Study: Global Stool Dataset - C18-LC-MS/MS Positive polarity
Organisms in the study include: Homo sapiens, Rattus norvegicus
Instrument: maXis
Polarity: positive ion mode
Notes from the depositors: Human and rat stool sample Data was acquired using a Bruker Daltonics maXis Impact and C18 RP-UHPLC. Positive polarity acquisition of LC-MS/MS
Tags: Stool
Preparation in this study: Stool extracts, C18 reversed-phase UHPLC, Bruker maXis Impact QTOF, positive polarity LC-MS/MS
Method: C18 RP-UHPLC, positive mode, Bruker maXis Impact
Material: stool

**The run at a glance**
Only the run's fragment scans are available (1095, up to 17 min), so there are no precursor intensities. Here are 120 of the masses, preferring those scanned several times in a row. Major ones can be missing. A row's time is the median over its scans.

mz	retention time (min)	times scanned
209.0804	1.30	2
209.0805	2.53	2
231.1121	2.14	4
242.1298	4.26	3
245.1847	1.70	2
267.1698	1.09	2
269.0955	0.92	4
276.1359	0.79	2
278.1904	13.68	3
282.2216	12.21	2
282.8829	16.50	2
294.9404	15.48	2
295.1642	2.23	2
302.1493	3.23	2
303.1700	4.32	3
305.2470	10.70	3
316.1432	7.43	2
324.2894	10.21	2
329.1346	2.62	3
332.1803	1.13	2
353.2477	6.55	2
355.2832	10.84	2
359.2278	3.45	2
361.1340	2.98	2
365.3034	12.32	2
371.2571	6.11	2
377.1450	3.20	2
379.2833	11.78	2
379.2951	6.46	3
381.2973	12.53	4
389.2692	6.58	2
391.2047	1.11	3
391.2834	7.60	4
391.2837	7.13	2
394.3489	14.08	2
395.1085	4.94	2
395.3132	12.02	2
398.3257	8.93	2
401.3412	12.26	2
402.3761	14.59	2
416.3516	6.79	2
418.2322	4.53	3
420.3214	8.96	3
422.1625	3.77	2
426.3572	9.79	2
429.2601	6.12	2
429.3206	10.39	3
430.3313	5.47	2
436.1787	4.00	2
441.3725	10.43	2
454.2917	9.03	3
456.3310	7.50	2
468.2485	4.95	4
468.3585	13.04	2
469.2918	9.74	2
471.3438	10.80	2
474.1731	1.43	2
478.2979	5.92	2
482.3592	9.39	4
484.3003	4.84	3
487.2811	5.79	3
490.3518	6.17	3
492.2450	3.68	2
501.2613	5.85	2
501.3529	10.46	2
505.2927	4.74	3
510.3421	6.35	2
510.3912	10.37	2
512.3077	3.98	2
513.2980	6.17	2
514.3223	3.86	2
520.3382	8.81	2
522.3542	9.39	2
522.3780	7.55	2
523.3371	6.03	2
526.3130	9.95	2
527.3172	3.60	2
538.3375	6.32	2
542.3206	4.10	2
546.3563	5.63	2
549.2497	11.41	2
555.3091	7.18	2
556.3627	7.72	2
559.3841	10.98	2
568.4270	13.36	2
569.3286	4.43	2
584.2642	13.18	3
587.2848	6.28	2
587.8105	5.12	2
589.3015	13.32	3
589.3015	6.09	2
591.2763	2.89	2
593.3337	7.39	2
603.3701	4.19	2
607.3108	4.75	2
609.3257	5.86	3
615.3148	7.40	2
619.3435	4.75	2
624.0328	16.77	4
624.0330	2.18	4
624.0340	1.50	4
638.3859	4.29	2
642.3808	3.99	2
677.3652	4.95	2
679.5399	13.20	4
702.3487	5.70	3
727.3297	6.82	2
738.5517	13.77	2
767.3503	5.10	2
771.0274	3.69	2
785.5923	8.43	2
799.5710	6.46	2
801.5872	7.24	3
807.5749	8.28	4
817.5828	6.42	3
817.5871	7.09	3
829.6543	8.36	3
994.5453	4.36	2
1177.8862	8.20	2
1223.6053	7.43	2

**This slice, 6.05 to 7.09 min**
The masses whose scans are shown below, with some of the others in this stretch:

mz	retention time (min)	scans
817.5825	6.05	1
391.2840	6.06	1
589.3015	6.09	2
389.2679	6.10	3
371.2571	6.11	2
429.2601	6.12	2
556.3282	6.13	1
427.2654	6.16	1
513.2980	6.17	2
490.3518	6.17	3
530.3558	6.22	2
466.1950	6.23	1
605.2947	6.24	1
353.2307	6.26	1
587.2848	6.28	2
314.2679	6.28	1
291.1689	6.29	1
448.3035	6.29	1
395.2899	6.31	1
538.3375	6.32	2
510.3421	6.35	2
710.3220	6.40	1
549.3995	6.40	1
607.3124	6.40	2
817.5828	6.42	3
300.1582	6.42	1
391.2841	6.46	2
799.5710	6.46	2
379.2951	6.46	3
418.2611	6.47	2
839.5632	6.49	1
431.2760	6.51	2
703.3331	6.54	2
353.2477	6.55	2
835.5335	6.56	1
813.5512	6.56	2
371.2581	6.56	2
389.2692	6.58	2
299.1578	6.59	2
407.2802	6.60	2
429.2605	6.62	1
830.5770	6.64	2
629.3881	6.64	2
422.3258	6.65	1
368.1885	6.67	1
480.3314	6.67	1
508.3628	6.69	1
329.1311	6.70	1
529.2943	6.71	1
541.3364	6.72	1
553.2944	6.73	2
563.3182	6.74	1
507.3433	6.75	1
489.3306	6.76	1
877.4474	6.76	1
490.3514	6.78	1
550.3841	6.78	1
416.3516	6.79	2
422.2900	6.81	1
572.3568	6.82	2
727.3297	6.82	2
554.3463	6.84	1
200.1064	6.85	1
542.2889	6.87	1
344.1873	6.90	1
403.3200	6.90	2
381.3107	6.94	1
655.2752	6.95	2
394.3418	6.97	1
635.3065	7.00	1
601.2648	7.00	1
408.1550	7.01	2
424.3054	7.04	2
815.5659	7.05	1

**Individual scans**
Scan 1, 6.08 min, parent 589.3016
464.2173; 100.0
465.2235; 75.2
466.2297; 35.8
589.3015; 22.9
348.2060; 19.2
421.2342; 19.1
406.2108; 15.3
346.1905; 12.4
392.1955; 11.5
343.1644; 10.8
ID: C33H41N4O6+; most likely C33H40N4O6 as [M+H]+. No structure assigned.
Ranked candidates for C33H40N4O6 [M+H]+: 13% CC=C1C(=CC2=NC(=Cc3[nH]c(CC4NC(=O)C(CC)=C4C)c(C)c3CCC(=O)O)C(CCC(=O)O)=C2C)NC(=O)C1C (in silico); 87% something else
Peak formulas, by exact mass: 589.3015 C33H41N4O6+ (precursor); 465.2235 C28H33O6+ (C5H8N4 lost); 464.2173 C26H30N3O5+ (C7H11NO lost); 406.2108 C24H28N3O3+ (C9H13NO3 lost); 392.1955 C23H26N3O3+ (C10H15NO3 lost); 348.2060 C22H26N3O+; 346.1905 C22H24N3O+; 343.1644 C19H23N2O4+

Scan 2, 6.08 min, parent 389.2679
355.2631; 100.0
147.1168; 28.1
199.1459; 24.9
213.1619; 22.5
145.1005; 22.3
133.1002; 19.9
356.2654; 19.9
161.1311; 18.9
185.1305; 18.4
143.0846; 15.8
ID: Ion formula C24H37O4+; adduct and structure open. Class: Steroids and steroid derivatives.
Peak formulas, by exact mass: 213.1619 C16H21+ (C8H16O4 lost); 161.1311 C12H17+; 147.1168 C11H15+; 145.1005 C11H13+; 143.0846 C11H11+; 133.1002 C10H13+

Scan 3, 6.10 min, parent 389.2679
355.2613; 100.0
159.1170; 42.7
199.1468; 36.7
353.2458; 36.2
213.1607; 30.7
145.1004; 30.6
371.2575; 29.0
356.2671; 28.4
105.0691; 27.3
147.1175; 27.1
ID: Ion formula C24H37O4+; adduct and structure open.

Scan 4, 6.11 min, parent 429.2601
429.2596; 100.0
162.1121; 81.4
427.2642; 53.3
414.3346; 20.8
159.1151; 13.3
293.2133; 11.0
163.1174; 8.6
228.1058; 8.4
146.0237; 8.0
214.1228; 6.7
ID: Ion formula probably C24H38NaO5+. A better scan would help confirm this. Some main peaks are unassigned, so the spectrum may be mixed.

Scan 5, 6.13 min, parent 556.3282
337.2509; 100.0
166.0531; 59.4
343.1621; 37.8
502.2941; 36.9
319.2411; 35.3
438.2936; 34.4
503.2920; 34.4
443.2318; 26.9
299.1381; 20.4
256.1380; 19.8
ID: Ion formula probably C29H50NO7S+. Class: Steroids and steroid derivatives.
Peak formulas, by exact mass: 503.2920 C25H45NO7S+•; 443.2318 C22H37NO6S+•; 438.2936 C25H42O6+•; 343.1621 C16H25NO7+•; 256.1380 C9H22NO7+; 166.0531 C5H12NO3S+

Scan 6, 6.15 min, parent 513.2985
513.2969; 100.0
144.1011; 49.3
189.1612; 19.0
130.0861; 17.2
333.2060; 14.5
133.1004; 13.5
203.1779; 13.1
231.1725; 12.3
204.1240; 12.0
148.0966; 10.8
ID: Low-mass fragments fit 148.0966 C6H14NO3+, 133.1004 C10H13+, 130.0861 C6H12NO2+. No formula scored well. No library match.

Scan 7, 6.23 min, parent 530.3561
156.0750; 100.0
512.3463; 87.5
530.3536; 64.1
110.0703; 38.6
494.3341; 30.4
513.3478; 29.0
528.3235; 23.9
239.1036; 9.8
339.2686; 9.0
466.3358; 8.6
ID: Ion formula C30H48N3O5+; adduct and structure open.
Peak formulas, by exact mass: 530.3536 C30H48N3O5+ (precursor); 512.3463 C30H46N3O4+ (H2O lost); 494.3341 C30H44N3O3+ (2 H2O lost); 339.2686 C24H35O+ (C6H13N3O4 lost); 110.0703 C5H8N3+

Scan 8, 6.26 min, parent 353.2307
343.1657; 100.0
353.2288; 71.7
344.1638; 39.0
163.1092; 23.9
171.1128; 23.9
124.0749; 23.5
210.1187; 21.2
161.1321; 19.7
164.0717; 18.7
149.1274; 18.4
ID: Low-mass fragments fit 161.1321 C12H17+, 149.1274 C6H17N2O2+. No formula scored well. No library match.

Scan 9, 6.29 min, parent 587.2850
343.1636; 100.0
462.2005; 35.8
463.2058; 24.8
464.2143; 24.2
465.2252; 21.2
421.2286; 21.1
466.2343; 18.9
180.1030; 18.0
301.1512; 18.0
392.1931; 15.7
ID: Ion formula probably C33H39N4O6+.
Ranked candidates for C33H38N4O6 [M+H]+: 20% Phycourobilin, C=CC1=C(C)C(CC2=NC(=Cc3[nH]c(CC4NC(=O)C(C)=C4C=C)c(C)c3CCC(=O)O)C(CCC(=O)O)=C2C)NC1=O; 16% C=CC1=C(C)C(Cc2[nH]c(C=c3[nH]c(=CC4=NC(=O)C(C)C4=CC)c(C)c3CCC(=O)O)c(CCC(=O)O)c2C)NC1=O; 3% C=CC1=C(C)C(=O)NC1=Cc1[nH]c(Cc2[nH]c(CC3NC(=O)C(C=C)=C3C)c(C)c2CCC(=O)O)c(CCC(=O)O)c1C; 61% something else
Peak formulas, by exact mass: 464.2143 C26H30N3O5+ (C7H9NO lost); 463.2058 C26H29N3O5+•; 462.2005 C26H28N3O5+ (C7H11NO lost); 421.2286 C29H29N2O+ (C4H10N2O5 lost); 343.1636 C19H23N2O4+

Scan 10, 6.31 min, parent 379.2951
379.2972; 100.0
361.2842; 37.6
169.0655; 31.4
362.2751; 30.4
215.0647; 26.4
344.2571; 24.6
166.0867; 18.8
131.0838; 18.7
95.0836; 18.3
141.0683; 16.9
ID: Precursor loses H2O to 361.2842, H2O + NH3 to 344.2571. Low-mass fragments fit 166.0867 C9H12NO2+. No formula scored well. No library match.

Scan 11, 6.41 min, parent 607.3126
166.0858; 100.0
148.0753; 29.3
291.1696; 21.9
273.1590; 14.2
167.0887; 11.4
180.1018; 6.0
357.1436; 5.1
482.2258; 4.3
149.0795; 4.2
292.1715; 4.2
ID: C33H43N4O7+; most likely C33H42N4O7 as [M+H]+. No structure assigned. Class: Tetrapyrroles and derivatives.
Peak formulas, by exact mass: 482.2258 C26H32N3O6+ (C7H11NO lost); 357.1436 C19H21N2O5+; 291.1696 C16H23N2O3+; 273.1590 C16H21N2O2+; 180.1018 C10H14NO2+; 166.0858 C9H12NO2+; 148.0753 C9H10NO+

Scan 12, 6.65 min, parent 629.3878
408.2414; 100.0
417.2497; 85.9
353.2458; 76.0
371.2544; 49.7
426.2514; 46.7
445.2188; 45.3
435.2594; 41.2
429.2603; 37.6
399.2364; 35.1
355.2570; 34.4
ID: Ion formula C33H57O11+; adduct and structure open. A better scan would help confirm this. Some main peaks are unassigned, so the spectrum may be mixed.

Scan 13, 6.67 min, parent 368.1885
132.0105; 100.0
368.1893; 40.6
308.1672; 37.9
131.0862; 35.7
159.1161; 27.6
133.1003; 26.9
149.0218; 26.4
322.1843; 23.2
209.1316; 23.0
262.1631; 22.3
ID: Ion formula probably C19H30NO4S+.
Peak formulas, by exact mass: 368.1893 C19H30NO4S+ (precursor); 322.1843 C18H28NO2S+ (CH2O2 lost); 308.1672 C17H26NO2S+ (C2H4O2 lost); 262.1631 C16H24NS+ (C3H6O4 lost); 209.1316 C16H17+; 159.1161 C12H15+; 149.0218 C8H5O3+; 133.1003 C10H13+; 132.0105 C4H6NO2S+

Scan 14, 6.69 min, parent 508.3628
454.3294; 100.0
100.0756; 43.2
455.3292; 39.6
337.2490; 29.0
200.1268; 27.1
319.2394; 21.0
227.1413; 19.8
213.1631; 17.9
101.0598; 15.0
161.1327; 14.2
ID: C29H50NO6+; most likely C29H49NO6 as [M+H]+. No structure assigned. Class: Steroids and steroid derivatives.
Peak formulas, by exact mass: 454.3294 C29H44NO3+ (3 H2O lost); 227.1413 C16H19O+; 213.1631 C16H21+; 200.1268 C10H18NO3+; 161.1327 C12H17+; 101.0598 C5H9O2+; 100.0756 C5H10NO+

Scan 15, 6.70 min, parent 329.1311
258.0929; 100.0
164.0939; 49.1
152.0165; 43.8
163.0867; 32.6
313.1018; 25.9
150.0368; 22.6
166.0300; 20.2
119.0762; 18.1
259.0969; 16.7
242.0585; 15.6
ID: No formula scored well. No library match.

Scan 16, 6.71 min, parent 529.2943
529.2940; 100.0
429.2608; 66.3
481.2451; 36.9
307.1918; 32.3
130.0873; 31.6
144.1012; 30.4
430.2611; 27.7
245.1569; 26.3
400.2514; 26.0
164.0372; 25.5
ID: Ion formula probably C29H46KO6+. Another ion of the same compound would help confirm this. Some main peaks are unassigned, so the spectrum may be mixed.

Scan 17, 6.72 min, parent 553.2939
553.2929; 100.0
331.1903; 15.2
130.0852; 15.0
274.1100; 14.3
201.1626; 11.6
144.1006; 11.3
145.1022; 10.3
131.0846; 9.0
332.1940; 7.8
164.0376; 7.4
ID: Low-mass fragments fit 131.0846 C10H11+. No formula scored well. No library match.

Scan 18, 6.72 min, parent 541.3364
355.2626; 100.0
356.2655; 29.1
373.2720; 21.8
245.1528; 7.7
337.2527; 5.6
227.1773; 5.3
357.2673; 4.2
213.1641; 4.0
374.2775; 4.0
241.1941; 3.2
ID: C29H49O9+; most likely C29H48O9 as [M+H]+. No structure assigned. Some main peaks are unassigned, so the spectrum may be mixed.

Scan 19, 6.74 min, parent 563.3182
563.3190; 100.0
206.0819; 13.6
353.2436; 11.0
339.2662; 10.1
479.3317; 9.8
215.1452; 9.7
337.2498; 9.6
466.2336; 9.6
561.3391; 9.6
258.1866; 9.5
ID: Appears at about the same time as scan 18, and the two masses fit one molecule, C29H48O9, as [M+H]+ there and [M+Na]+ here. So this ion is probably C29H48NaO9+.

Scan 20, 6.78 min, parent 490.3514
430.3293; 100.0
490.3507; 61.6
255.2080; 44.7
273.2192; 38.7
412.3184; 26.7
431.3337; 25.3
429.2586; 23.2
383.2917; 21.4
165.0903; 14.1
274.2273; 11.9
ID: C29H48NO5+; most likely C29H47NO5 as [M+H]+. No structure assigned.
Ranked candidates for C29H47NO5 [M+H]+: 15% CC(=O)OC1CC(CO)CNC12OC1CC3C4CCC5CC(O)CCC5(C)C4CCC3(C)C1C2C (in silico); 3% CC(=O)OC1CCC2(C)C(CCC3C2CCC2(C)C3CC3OC4(NCC(CO)CC4O)C(C)C32)C1 (in silico); 82% something else
Peak formulas, by exact mass: 490.3507 C29H48NO5+ (precursor); 430.3293 C27H44NO3+ (C2H4O2 lost); 412.3184 C27H42NO2+ (C2H6O3 lost); 383.2917 C26H39O2+ (C3H9NO3 lost); 274.2273 C19H30O+•; 273.2192 C19H29O+; 165.0903 C10H13O2+

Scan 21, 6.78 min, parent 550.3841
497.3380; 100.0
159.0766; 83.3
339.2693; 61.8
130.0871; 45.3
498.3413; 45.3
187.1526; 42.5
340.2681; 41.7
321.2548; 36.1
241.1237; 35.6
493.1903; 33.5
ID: Ion formula C30H52N3O6+; adduct and structure open. A better scan would help confirm this.

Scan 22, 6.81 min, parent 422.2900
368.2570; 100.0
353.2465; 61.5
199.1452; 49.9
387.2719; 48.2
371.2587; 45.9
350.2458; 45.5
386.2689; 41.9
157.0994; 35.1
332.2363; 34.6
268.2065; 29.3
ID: Ion formula C24H40NO5+; adduct and structure open.

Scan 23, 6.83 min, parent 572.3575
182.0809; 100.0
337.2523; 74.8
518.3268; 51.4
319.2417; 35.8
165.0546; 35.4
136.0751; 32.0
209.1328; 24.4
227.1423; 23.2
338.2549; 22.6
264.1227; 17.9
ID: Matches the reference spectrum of Tyr-CA. Formula C33H49NO7, ion [M+H]+, structure CC(CCC(=O)NC(Cc1ccc(O)cc1)C(=O)O)C1CCC2C3C(O)CC4CC(O)CCC4(C)C3CC(O)C12C.
Peak formulas, by exact mass: 518.3268 C33H44NO4+ (3 H2O lost); 337.2523 C24H33O+; 319.2417 C24H31+; 264.1227 C14H18NO4+ from *C(C)CCC(=O)NC(Cc1ccc(O)cc1)C(=O)O; 227.1423 C16H19O+; 209.1328 C16H17+; 182.0809 C9H12NO3+ from *NC(Cc1ccc(O)cc1)C(=O)O; 165.0546 C9H9O3+ from *C(Cc1ccc(O)cc1)C(=O)O; 136.0751 C8H10NO+ tyrosine immonium

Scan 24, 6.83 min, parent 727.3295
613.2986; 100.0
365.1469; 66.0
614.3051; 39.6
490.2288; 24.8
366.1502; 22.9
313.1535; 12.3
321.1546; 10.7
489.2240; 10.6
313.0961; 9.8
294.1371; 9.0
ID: C38H48N4NaO9+; most likely C38H48N4O9 as [M+Na]+. No structure assigned. Class: Tetrapyrroles and derivatives.

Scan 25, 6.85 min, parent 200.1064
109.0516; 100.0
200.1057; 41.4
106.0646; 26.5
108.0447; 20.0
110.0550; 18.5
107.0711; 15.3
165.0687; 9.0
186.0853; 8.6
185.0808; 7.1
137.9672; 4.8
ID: C13H14NO+; most likely C13H13NO as [M+H]+. No structure assigned. A better scan would help confirm this.
Peak formulas, by exact mass: 200.1057 C13H14NO+ (precursor); 165.0687 C13H9+ (H2O + NH3 lost); 109.0516 C6H7NO+•; 108.0447 C6H6NO+ (C7H8 lost); 106.0646 C7H8N+ (C6H6O lost)

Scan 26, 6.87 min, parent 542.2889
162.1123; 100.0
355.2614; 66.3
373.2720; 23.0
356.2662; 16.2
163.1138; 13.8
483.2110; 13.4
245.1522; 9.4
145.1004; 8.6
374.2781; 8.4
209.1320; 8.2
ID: Low-mass fragments fit 162.1123 C7H16NO3+, 145.1004 C11H13+. Tentative formulas, best first: C26H44N3O7S+, score 0.10. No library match.

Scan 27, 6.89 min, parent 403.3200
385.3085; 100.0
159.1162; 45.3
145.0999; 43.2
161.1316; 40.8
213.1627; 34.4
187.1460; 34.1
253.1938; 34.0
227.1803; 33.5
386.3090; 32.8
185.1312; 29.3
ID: C26H43O3+; most likely C26H46O5 as [M+H-2H2O]+. No structure assigned. Class: Steroids and steroid derivatives.
Ranked candidates for C26H46O5 [M+H-2H2O]+: 9% CC(CCC(O)CCO)C1CCC2C3C(O)CC4CC(O)CCC4(C)C3CC(O)C12C; 7% CC(O)C(O)CCC(C)C1CCC2C3C(O)CC4CC(O)CCC4(C)C3CC(O)C12C; 84% something else
Peak formulas, by exact mass: 385.3085 C26H41O2+ (H2O lost); 213.1627 C16H21+ (C10H22O3 lost); 185.1312 C14H17+; 161.1316 C12H17+; 159.1162 C12H15+; 145.0999 C11H13+

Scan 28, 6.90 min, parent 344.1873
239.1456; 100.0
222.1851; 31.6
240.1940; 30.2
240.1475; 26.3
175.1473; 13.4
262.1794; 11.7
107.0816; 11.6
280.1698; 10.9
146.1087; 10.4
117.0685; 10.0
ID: Precursor loses CH2O2 + H2O to 280.1698. Tentative formulas, best first: C17H30NO4S+, score 0.13. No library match.

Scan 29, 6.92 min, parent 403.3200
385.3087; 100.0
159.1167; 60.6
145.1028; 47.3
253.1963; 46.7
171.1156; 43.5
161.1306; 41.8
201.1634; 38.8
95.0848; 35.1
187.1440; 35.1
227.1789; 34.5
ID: Ion formula C26H43O3+; adduct and structure open. A better scan would help confirm this. Some main peaks are unassigned, so the spectrum may be mixed.

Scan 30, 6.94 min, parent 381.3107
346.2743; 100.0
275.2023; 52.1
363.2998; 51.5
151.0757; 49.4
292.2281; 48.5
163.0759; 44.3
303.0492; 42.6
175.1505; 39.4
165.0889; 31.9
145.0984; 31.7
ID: Ion formula probably C22H41N2O3+. A better scan would help confirm this.

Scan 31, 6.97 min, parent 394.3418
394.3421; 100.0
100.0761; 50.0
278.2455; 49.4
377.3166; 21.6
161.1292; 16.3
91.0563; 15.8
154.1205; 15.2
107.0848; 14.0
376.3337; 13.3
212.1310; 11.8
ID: Tentative formulas, best first: C23H44N3O2+, score 0.94. The first would be C23H43N3O2 as [M+H]+. If C23H44N3O2+: fragment formulas: 377.3166 C23H41N2O2+, 278.2455 C18H32NO+, 107.0848 C8H11+, 100.0761 C5H10NO+. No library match.

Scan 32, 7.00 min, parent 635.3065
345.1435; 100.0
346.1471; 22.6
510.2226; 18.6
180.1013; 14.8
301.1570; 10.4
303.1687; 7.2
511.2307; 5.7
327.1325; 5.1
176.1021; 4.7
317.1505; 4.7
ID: C34H43N4O8+; most likely C34H42N4O8 as [M+H]+. No structure assigned.
Peak formulas, by exact mass: 511.2307 C29H35O8+ (C5H8N4 lost); 345.1435 C18H21N2O5+; 327.1325 C18H19N2O4+; 303.1687 C17H23N2O3+; 301.1570 C22H21O+; 180.1013 C10H14NO2+; 176.1021 C6H14N3O3+

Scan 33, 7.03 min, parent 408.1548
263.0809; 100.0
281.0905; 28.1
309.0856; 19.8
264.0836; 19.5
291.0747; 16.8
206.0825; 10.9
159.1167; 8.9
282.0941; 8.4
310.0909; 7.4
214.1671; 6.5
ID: C22H22N3O5+; most likely C22H21N3O5 as [M+H]+. No structure assigned.
Ranked candidates for C22H21N3O5 [M+H]+: 21% CC(C)C(NC(=O)c1cc2c([nH]c3ccccc32)c(-c2ccc(CO)o2)n1)C(=O)O (in silico); 79% something else
Peak formulas, by exact mass: 309.0856 C17H13N2O4+ (C5H9NO lost); 291.0747 C17H11N2O3+ (C5H11NO2 lost); 281.0905 C16H13N2O3+ (C6H9NO2 lost); 263.0809 C16H11N2O2+ (C6H11NO3 lost); 206.0825 C14H10N2+•; 159.1167 C12H15+

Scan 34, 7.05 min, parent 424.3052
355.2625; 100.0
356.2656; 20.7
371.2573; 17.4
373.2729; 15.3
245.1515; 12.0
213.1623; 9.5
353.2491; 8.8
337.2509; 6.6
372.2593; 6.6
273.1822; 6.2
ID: Ion formula probably C24H42NO5+.

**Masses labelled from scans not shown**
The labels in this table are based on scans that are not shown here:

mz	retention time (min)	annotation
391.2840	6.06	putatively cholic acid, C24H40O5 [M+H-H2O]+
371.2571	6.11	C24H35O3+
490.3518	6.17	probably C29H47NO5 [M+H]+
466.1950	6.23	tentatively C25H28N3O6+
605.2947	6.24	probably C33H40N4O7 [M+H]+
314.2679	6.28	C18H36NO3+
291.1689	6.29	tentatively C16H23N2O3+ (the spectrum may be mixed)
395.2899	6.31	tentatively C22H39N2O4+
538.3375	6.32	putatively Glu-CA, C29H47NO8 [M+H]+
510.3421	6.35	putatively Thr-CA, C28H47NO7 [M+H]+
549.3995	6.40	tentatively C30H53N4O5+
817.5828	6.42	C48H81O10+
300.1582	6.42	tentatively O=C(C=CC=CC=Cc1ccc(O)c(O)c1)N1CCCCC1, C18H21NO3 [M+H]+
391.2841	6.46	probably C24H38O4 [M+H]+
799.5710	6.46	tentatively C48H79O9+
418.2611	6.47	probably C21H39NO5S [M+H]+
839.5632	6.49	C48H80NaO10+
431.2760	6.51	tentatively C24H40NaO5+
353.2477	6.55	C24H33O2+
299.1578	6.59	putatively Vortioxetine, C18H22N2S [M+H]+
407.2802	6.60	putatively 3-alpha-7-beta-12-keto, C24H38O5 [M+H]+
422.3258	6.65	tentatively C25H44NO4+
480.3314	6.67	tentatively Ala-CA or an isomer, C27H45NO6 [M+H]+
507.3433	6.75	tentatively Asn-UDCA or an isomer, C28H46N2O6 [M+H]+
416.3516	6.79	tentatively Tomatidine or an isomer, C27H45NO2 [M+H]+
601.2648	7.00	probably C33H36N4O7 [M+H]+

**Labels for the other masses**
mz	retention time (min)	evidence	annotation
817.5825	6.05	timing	probably [2M+H]+ of the molecule that gives 391.2840 (putatively cholic acid)
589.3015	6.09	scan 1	probably C33H40N4O6 [M+H]+
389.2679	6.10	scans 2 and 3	C24H37O4+
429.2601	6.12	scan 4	tentatively C24H38NaO5+ (the spectrum may be mixed)
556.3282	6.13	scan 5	tentatively C29H50NO7S+
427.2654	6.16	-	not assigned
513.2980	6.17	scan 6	not assigned
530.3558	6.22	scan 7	C30H48N3O5+
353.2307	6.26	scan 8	not assigned
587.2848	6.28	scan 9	tentatively C33H39N4O6+
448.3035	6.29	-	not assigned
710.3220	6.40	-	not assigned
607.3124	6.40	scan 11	probably C33H42N4O7 [M+H]+
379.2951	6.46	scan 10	not assigned
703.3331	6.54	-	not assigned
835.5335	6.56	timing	probably [2M+Na]+ of the molecule that gives 407.2802 (putatively 3-alpha-7-beta-12-keto)
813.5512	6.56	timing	probably [2M+H]+ of the molecule that gives 407.2802 (putatively 3-alpha-7-beta-12-keto)
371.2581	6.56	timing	probably [M+H-2H2O]+ of the molecule that gives 407.2802 (putatively 3-alpha-7-beta-12-keto)
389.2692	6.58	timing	probably [M+H-H2O]+ of the molecule that gives 407.2802 (putatively 3-alpha-7-beta-12-keto)
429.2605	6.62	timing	probably [M+Na]+ of the molecule that gives 407.2802 (putatively 3-alpha-7-beta-12-keto)
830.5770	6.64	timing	probably [2M+NH4]+ of the molecule that gives 407.2802 (putatively 3-alpha-7-beta-12-keto)
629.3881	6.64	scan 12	probably C33H57O11+ (the spectrum may be mixed)
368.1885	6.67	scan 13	tentatively C19H30NO4S+
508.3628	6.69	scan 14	probably C29H49NO6 [M+H]+
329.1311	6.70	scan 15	not assigned
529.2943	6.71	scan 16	tentatively C29H46KO6+ (the spectrum may be mixed)
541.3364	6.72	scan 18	probably C29H48O9 [M+H]+ (the spectrum may be mixed)
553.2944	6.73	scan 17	not assigned
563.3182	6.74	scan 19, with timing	probably [M+Na]+ of the molecule that gives 541.3364 (C29H48O9)
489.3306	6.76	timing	probably [M+H-H2O]+ of the molecule that gives 507.3433 (tentatively Asn-UDCA or an isomer)
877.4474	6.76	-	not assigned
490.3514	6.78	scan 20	probably C29H47NO5 [M+H]+
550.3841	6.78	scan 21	probably C30H52N3O6+
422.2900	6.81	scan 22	probably C24H40NO5+
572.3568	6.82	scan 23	putatively Tyr-CA, C33H49NO7 [M+H]+
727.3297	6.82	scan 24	probably C38H48N4O9 [M+Na]+
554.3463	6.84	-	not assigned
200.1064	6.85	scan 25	probably C13H13NO [M+H]+
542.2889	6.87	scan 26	not assigned
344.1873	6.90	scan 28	not assigned
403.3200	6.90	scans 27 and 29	probably C26H46O5 [M+H-2H2O]+
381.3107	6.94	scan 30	tentatively C22H41N2O3+
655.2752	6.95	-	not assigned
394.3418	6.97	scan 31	not assigned
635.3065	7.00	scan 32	probably C34H42N4O8 [M+H]+
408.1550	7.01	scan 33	probably C22H21N3O5 [M+H]+
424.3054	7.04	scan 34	tentatively C24H42NO5+
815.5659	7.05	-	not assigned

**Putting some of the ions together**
- At 6.06 min, 2 masses probably come from one molecule, putatively cholic acid (C24H40O5): 391.2840 [M+H-H2O]+ and 817.5825 [2M+H]+.
- At 6.60 min, 7 masses probably come from one molecule, putatively 3-alpha-7-beta-12-keto (C24H38O5): 407.2802 [M+H]+, 429.2605 [M+Na]+, 389.2692 [M+H-H2O]+, 371.2581 [M+H-2H2O]+, 813.5512 [2M+H]+, 835.5335 [2M+Na]+ and 830.5770 [2M+NH4]+.
- At 6.72 min, 2 masses probably come from one molecule, C29H48O9: 541.3364 [M+H]+ and 563.3182 [M+Na]+.
- At 6.75 min, 2 masses probably come from one molecule, tentatively Asn-UDCA or an isomer (C28H46N2O6): 507.3433 [M+H]+ and 489.3306 [M+H-H2O]+.